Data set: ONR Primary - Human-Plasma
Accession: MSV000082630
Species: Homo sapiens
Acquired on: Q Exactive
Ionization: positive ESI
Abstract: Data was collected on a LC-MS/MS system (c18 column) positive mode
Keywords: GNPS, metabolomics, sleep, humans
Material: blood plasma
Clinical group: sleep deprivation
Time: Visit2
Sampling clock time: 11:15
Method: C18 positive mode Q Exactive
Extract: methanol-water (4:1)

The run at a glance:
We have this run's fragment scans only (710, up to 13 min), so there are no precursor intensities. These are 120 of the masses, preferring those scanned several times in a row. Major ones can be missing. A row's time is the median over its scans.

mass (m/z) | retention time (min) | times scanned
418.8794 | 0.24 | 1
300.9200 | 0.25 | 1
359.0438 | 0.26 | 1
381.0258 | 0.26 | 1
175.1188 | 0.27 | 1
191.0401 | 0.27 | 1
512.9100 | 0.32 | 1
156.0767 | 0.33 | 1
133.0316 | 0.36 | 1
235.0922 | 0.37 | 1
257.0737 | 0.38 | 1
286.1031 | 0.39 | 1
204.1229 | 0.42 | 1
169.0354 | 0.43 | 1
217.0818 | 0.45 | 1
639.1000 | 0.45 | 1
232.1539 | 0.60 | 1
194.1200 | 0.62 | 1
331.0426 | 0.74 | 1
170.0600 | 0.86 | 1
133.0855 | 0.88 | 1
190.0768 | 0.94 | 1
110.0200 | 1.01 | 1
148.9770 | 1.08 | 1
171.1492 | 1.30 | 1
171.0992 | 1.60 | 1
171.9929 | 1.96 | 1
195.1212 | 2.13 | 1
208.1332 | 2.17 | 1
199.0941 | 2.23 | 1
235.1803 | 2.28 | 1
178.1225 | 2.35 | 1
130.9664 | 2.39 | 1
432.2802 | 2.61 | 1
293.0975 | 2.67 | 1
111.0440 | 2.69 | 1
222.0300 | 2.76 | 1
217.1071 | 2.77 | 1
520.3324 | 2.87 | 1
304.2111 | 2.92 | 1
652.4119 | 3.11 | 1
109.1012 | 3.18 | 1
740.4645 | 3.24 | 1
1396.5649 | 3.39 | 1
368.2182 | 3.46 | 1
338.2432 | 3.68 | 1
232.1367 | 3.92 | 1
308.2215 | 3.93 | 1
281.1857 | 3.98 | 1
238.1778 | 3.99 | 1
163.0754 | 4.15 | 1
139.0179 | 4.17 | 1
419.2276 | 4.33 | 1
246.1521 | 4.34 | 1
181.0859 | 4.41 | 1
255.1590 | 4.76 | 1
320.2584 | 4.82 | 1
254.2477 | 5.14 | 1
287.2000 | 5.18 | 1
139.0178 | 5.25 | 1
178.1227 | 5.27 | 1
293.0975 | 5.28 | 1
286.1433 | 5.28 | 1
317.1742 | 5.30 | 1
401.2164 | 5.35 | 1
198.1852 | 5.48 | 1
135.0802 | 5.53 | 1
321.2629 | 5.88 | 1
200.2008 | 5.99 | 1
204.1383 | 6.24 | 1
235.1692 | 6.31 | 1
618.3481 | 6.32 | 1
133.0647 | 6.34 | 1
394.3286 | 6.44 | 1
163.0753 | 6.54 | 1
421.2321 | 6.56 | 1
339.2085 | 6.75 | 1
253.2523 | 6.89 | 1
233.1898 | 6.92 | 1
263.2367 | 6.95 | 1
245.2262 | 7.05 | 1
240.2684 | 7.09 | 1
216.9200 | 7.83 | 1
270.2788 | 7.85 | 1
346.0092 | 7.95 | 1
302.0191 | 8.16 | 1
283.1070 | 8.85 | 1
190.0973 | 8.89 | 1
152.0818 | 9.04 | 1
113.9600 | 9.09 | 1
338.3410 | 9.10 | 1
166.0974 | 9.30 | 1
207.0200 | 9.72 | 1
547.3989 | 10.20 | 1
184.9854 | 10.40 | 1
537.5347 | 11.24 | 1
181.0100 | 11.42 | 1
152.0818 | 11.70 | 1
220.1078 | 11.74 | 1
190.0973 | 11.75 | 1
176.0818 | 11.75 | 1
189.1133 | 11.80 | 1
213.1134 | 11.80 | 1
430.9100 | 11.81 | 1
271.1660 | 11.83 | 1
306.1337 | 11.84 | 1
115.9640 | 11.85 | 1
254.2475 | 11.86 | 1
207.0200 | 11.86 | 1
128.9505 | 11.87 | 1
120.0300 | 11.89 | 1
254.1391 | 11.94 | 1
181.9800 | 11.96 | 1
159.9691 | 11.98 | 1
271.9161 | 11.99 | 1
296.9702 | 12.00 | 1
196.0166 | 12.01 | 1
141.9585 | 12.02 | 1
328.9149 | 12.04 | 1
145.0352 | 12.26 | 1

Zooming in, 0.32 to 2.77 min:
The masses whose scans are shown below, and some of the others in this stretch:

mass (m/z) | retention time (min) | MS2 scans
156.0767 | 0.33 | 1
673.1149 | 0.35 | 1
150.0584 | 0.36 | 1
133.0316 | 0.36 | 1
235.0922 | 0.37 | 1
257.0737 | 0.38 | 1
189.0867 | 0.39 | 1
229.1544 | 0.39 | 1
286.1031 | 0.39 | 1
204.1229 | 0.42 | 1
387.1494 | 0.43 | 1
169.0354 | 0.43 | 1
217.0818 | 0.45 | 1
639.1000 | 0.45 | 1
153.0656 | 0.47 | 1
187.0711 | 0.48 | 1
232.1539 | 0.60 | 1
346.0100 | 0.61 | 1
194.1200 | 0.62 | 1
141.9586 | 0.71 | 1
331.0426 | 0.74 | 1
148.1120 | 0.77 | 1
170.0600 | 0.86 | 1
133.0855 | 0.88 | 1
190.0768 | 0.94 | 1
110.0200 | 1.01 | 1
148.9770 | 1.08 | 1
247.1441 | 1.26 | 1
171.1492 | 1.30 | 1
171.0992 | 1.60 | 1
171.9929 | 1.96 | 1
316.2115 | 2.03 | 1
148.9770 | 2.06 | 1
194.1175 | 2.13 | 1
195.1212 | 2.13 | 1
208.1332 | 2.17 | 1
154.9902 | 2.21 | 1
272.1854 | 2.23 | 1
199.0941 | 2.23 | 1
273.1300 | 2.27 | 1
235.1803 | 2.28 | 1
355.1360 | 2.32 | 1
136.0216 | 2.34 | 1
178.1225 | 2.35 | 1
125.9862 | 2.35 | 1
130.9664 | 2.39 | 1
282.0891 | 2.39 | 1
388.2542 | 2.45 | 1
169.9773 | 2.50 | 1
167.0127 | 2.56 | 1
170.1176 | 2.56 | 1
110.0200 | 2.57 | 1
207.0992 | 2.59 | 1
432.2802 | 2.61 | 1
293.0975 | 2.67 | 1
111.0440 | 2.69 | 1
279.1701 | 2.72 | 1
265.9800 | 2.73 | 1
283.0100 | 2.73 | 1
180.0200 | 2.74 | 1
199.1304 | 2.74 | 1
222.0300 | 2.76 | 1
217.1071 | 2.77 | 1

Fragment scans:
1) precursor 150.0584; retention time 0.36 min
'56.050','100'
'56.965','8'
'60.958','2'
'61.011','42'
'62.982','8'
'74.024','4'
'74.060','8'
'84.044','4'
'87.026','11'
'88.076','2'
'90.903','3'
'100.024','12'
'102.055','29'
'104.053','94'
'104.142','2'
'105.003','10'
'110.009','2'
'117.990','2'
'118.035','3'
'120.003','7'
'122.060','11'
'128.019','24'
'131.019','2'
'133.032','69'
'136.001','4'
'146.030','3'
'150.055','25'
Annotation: Level 2: Methionine | C5H11NO2S | [M+H]+ | CSCCC(N)C(=O)O. (Carboxylic acids and derivatives).
Peaks: 56.050 C3H6N+ loss of C2H6O2S; 61.011 C2H5S+ loss of C3H7NO2; 74.024 C2H4NO2+ loss of C3H8S; 74.060 C3H8NO+ loss of C2H4OS; 84.044 C4H6NO+; 87.026 C4H7S+ loss of CH5NO2; 102.055 C4H8NO2+ loss of CH4S; 104.053 C4H10NS+ loss of CH2O2; 133.032 C5H9O2S+ loss of NH3

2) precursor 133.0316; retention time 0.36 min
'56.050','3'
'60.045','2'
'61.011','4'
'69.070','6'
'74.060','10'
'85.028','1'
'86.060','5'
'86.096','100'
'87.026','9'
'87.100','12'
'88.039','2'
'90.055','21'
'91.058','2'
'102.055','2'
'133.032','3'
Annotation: Elutes with scan 1, and the two masses fit one molecule, C5H11NO2S, as [M+H]+ there and [M+H-NH3]+ here. From this scan alone: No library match. Formula: undetermined. Small ions: 69.070 C5H9+.

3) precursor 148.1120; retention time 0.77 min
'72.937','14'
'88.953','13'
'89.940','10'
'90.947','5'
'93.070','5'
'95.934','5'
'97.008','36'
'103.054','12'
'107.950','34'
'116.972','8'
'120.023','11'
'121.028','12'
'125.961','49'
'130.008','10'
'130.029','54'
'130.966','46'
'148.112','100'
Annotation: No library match. Formula: undetermined. Neutral losses: C2H7N to 103.054. Small ions: 103.054 C8H7+, 93.070 C7H9+.

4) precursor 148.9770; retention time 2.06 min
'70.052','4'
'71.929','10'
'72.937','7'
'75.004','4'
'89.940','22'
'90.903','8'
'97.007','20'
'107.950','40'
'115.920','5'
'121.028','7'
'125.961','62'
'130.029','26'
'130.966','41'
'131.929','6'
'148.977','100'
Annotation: Likely inorganic or metal-containing ion. Estimated probability 0.80.

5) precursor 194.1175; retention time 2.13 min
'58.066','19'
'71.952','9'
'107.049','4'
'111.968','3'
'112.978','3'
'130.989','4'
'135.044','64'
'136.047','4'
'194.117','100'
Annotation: Likely formula C11H16NO2 ([M]+, ion C11H16NO2+). Estimated probability 0.81.
Peaks: 58.066 C3H8N+; 107.049 C7H7O+ loss of C4H9NO; 135.044 C8H7O2+ loss of C3H9N; 194.117 C11H16NO2+ (precursor)
Possible structures for C11H16NO2 [M]+ (probability): (4-carboxyphenyl)methyl-trimethylazanium, C[N+](C)(C)Cc1ccc(C(=O)O)cc1, p=0.48; (3-carboxyphenyl)methyl-trimethylazanium, C[N+](C)(C)Cc1cccc(C(=O)O)c1, p=0.03; not listed, p=0.49

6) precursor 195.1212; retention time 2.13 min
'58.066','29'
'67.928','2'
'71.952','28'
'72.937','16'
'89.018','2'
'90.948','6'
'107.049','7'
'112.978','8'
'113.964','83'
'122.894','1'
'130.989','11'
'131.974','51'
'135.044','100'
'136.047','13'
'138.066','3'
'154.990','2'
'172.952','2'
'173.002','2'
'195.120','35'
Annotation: The ion is C11H16NO2+. What was isolated is the M+1 isotope of that ion.

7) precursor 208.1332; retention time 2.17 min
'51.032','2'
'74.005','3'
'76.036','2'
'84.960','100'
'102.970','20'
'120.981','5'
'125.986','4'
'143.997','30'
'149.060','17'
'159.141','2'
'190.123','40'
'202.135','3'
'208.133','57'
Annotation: The ion is C12H18NO2+. A better scan would help confirm this. Some main peaks are unassigned, so the spectrum may be mixed.

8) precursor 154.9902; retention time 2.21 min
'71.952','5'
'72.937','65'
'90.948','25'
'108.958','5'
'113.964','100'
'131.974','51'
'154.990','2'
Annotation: Likely inorganic or metal-containing ion. Estimated probability 0.80.

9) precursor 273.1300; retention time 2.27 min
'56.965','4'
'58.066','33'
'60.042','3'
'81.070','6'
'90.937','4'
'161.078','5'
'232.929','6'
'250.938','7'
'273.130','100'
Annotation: Likely inorganic or metal-containing ion. A better scan would help confirm this. Estimated probability 0.77.

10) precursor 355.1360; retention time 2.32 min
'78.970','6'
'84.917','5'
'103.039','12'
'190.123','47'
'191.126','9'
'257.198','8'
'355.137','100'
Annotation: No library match. Formula: undetermined. Small ions: 103.039 C4H7O3+.

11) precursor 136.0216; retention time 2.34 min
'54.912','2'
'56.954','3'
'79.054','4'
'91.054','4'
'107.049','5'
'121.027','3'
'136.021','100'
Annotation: Ion formula probably C7H6NS+.

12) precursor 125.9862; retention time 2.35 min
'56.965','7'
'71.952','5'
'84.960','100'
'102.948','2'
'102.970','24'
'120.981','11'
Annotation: Likely calcium adduct ion: CaC3H4NO2+. Estimated probability 0.65.

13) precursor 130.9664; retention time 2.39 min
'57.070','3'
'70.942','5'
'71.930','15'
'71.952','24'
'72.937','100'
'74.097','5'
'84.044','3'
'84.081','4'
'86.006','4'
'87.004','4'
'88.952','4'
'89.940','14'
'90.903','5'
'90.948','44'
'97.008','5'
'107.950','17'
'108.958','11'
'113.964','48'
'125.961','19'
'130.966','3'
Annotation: Likely inorganic or metal-containing ion. Estimated probability 0.80.

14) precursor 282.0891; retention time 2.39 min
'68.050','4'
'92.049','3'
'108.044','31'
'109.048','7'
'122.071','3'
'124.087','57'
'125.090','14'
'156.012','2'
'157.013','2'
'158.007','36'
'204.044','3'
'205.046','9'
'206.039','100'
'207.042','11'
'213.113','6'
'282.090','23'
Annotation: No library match. Formula: undetermined. Small ions: 124.087 C6H10N3+, 108.044 C6H6NO+.

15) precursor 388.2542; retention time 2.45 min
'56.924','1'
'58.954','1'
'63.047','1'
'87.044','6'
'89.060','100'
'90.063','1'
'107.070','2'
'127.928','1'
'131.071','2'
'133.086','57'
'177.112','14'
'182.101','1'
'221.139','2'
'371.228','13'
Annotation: Likely Octaethylene glycol, OCCOCCOCCOCCOCCOCCOCCOCCO (C16H34O9, [M+NH4]+). Estimated probability 0.90.
Peaks: 87.044 C4H7O2+; 89.060 C4H9O2+ (*CCOCCO); 133.086 C6H13O3+ (*CCOCCOCCO); 177.112 C8H17O4+ (*CCOCCOCCOCCO); 371.228 C16H35O9+ loss of NH3
Possible structures for C16H34O9 [M+NH4]+ (probability): Octaethylene glycol, OCCOCCOCCOCCOCCOCCOCCOCCO, p=0.90; not listed, p=0.10

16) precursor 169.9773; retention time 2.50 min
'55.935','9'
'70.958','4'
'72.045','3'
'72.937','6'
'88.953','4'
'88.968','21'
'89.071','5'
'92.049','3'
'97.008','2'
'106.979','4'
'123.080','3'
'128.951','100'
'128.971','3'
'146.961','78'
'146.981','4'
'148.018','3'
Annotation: Likely inorganic or metal-containing ion. Estimated probability 0.80.

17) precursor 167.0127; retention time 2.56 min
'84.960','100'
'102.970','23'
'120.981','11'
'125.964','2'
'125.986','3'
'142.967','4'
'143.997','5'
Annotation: Likely inorganic or metal-containing ion. Estimated probability 0.80.

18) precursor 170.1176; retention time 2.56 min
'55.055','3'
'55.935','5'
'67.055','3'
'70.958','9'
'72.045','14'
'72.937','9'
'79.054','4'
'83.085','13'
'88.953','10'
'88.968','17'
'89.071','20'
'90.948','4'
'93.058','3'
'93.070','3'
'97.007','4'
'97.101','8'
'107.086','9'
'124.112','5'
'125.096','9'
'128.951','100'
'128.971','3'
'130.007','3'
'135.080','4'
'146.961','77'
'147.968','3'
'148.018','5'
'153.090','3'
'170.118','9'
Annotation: The ion is C9H16NO2+. Some main peaks are unassigned, so the spectrum may be mixed.

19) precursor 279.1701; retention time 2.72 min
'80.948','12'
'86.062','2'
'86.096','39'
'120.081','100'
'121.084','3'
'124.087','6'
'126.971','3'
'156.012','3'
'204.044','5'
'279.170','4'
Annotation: [M+H]+ of C15H22N2O3; a weak lead is H-Phe-Leu-OH, CC(C)CC(NC(=O)C(N)Cc1ccccc1)C(=O)O or something close to it. Estimated probability 0.54. Likely class: Carboxylic acids and derivatives.
Peaks: 86.096 C5H12N+; 120.081 C8H10N+; 279.170 C15H23N2O3+ (precursor)

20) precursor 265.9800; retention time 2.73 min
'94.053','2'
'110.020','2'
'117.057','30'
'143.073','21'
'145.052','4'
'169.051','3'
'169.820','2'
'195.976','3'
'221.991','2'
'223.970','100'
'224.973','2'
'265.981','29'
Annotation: Likely formula C11H8BrNO2 ([M+H]+, ion C11H9BrNO2+). Estimated probability 0.73.
Peaks: 117.057 C8H7N+•; 143.073 C10H9N+•; 223.970 C9H7BrNO+ loss of C2H2O; 265.981 C11H9BrNO2+ (precursor)

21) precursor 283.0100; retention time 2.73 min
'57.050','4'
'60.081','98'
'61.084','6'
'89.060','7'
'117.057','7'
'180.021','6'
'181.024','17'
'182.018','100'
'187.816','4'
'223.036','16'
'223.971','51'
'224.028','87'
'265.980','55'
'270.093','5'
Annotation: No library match. Formula: undetermined. Small ions: 89.060 C4H9O2+, 60.081 C3H10N+.

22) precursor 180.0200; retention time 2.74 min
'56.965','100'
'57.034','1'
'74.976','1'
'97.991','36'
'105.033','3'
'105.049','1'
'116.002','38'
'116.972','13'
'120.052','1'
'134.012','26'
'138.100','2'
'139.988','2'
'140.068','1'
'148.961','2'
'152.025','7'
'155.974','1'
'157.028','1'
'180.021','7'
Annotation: Ion formula probably C9H7ClNO+. May be an in-source fragment. Some main peaks are unassigned, so the spectrum may be mixed.

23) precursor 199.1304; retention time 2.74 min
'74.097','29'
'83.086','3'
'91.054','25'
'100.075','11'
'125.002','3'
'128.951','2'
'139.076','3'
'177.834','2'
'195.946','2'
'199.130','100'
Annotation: Ion formula probably C14H16N+. What was isolated is the M+1 isotope of that ion.

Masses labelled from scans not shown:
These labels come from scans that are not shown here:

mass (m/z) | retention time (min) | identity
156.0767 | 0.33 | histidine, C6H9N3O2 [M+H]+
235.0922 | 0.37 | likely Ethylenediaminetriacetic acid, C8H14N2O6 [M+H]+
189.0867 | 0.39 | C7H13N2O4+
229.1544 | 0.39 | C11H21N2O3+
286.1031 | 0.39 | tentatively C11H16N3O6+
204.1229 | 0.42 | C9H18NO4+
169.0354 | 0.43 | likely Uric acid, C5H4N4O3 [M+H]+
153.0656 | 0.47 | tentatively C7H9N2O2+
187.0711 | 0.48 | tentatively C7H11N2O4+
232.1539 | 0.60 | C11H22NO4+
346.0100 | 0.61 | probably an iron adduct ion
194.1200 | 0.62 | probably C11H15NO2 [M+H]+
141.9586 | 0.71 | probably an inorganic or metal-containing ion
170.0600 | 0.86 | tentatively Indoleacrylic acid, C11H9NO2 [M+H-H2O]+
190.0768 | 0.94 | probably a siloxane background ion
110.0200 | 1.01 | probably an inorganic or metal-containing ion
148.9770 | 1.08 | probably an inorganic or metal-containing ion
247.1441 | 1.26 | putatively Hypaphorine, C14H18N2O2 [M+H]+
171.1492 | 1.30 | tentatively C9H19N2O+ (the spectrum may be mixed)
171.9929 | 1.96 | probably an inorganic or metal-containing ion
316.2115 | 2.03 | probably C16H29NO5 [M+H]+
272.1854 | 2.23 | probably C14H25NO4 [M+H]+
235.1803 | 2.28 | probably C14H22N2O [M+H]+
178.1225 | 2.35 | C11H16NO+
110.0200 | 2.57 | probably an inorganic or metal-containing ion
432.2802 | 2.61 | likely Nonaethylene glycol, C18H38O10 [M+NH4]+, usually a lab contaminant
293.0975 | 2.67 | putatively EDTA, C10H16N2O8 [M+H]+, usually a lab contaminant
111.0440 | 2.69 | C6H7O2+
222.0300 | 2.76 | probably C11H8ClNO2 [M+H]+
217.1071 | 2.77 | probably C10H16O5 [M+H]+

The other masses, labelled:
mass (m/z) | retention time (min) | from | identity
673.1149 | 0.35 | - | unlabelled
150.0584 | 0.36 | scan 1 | putatively Methionine, C5H11NO2S [M+H]+
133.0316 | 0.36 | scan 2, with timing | probably [M+H-NH3]+ of the molecule that gives 150.0584 (putatively Methionine)
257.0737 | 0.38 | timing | probably [M+Na]+ of the molecule that gives 235.0922 (likely Ethylenediaminetriacetic acid)
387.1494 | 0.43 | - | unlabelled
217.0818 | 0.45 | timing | probably [M+H-H2O]+ of the molecule that gives 235.0922 (likely Ethylenediaminetriacetic acid)
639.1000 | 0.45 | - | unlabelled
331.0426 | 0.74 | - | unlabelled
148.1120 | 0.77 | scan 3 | unlabelled
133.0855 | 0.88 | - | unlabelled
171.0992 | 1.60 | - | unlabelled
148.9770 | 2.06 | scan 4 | probably an inorganic or metal-containing ion
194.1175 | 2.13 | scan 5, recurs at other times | probably C11H16NO2 [M]+ (perhaps background, or a peak's tail)
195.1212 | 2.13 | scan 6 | perhaps an isotope peak of C11H16NO2+
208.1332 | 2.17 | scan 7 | probably C12H18NO2+ (the spectrum may be mixed)
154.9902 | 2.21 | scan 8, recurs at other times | probably an inorganic or metal-containing ion (perhaps background, or a peak's tail)
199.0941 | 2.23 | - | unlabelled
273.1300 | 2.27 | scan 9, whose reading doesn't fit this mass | unlabelled
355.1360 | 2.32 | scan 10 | unlabelled
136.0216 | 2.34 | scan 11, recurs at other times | tentatively C7H6NS+ (perhaps background, or a peak's tail)
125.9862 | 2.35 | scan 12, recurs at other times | probably a calcium adduct ion (perhaps background, or a peak's tail)
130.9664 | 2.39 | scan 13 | probably an inorganic or metal-containing ion
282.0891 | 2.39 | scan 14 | unlabelled
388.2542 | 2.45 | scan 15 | likely Octaethylene glycol, C16H34O9 [M+NH4]+, usually a lab contaminant
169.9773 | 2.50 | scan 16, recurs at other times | probably an inorganic or metal-containing ion (perhaps background, or a peak's tail)
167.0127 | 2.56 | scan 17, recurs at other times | probably an inorganic or metal-containing ion (perhaps background, or a peak's tail)
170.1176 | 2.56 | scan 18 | probably C9H16NO2+ (the spectrum may be mixed)
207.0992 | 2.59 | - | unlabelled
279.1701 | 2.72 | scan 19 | tentatively H-Phe-Leu-OH or an isomer, C15H22N2O3 [M+H]+
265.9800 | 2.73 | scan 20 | probably C11H8BrNO2 [M+H]+
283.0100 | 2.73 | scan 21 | unlabelled
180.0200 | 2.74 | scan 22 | tentatively C9H7ClNO+ (the spectrum may be mixed)
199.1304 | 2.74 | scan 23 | perhaps an isotope peak of C14H16N+

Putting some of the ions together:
- At 0.36 min, 2 masses probably come from one molecule, putatively Methionine (C5H11NO2S): 150.0584 [M+H]+ and 133.0316 [M+H-NH3]+.
- At 0.37 min, 3 masses probably come from one molecule, likely Ethylenediaminetriacetic acid (C8H14N2O6): 235.0922 [M+H]+, 257.0737 [M+Na]+ and 217.0818 [M+H-H2O]+.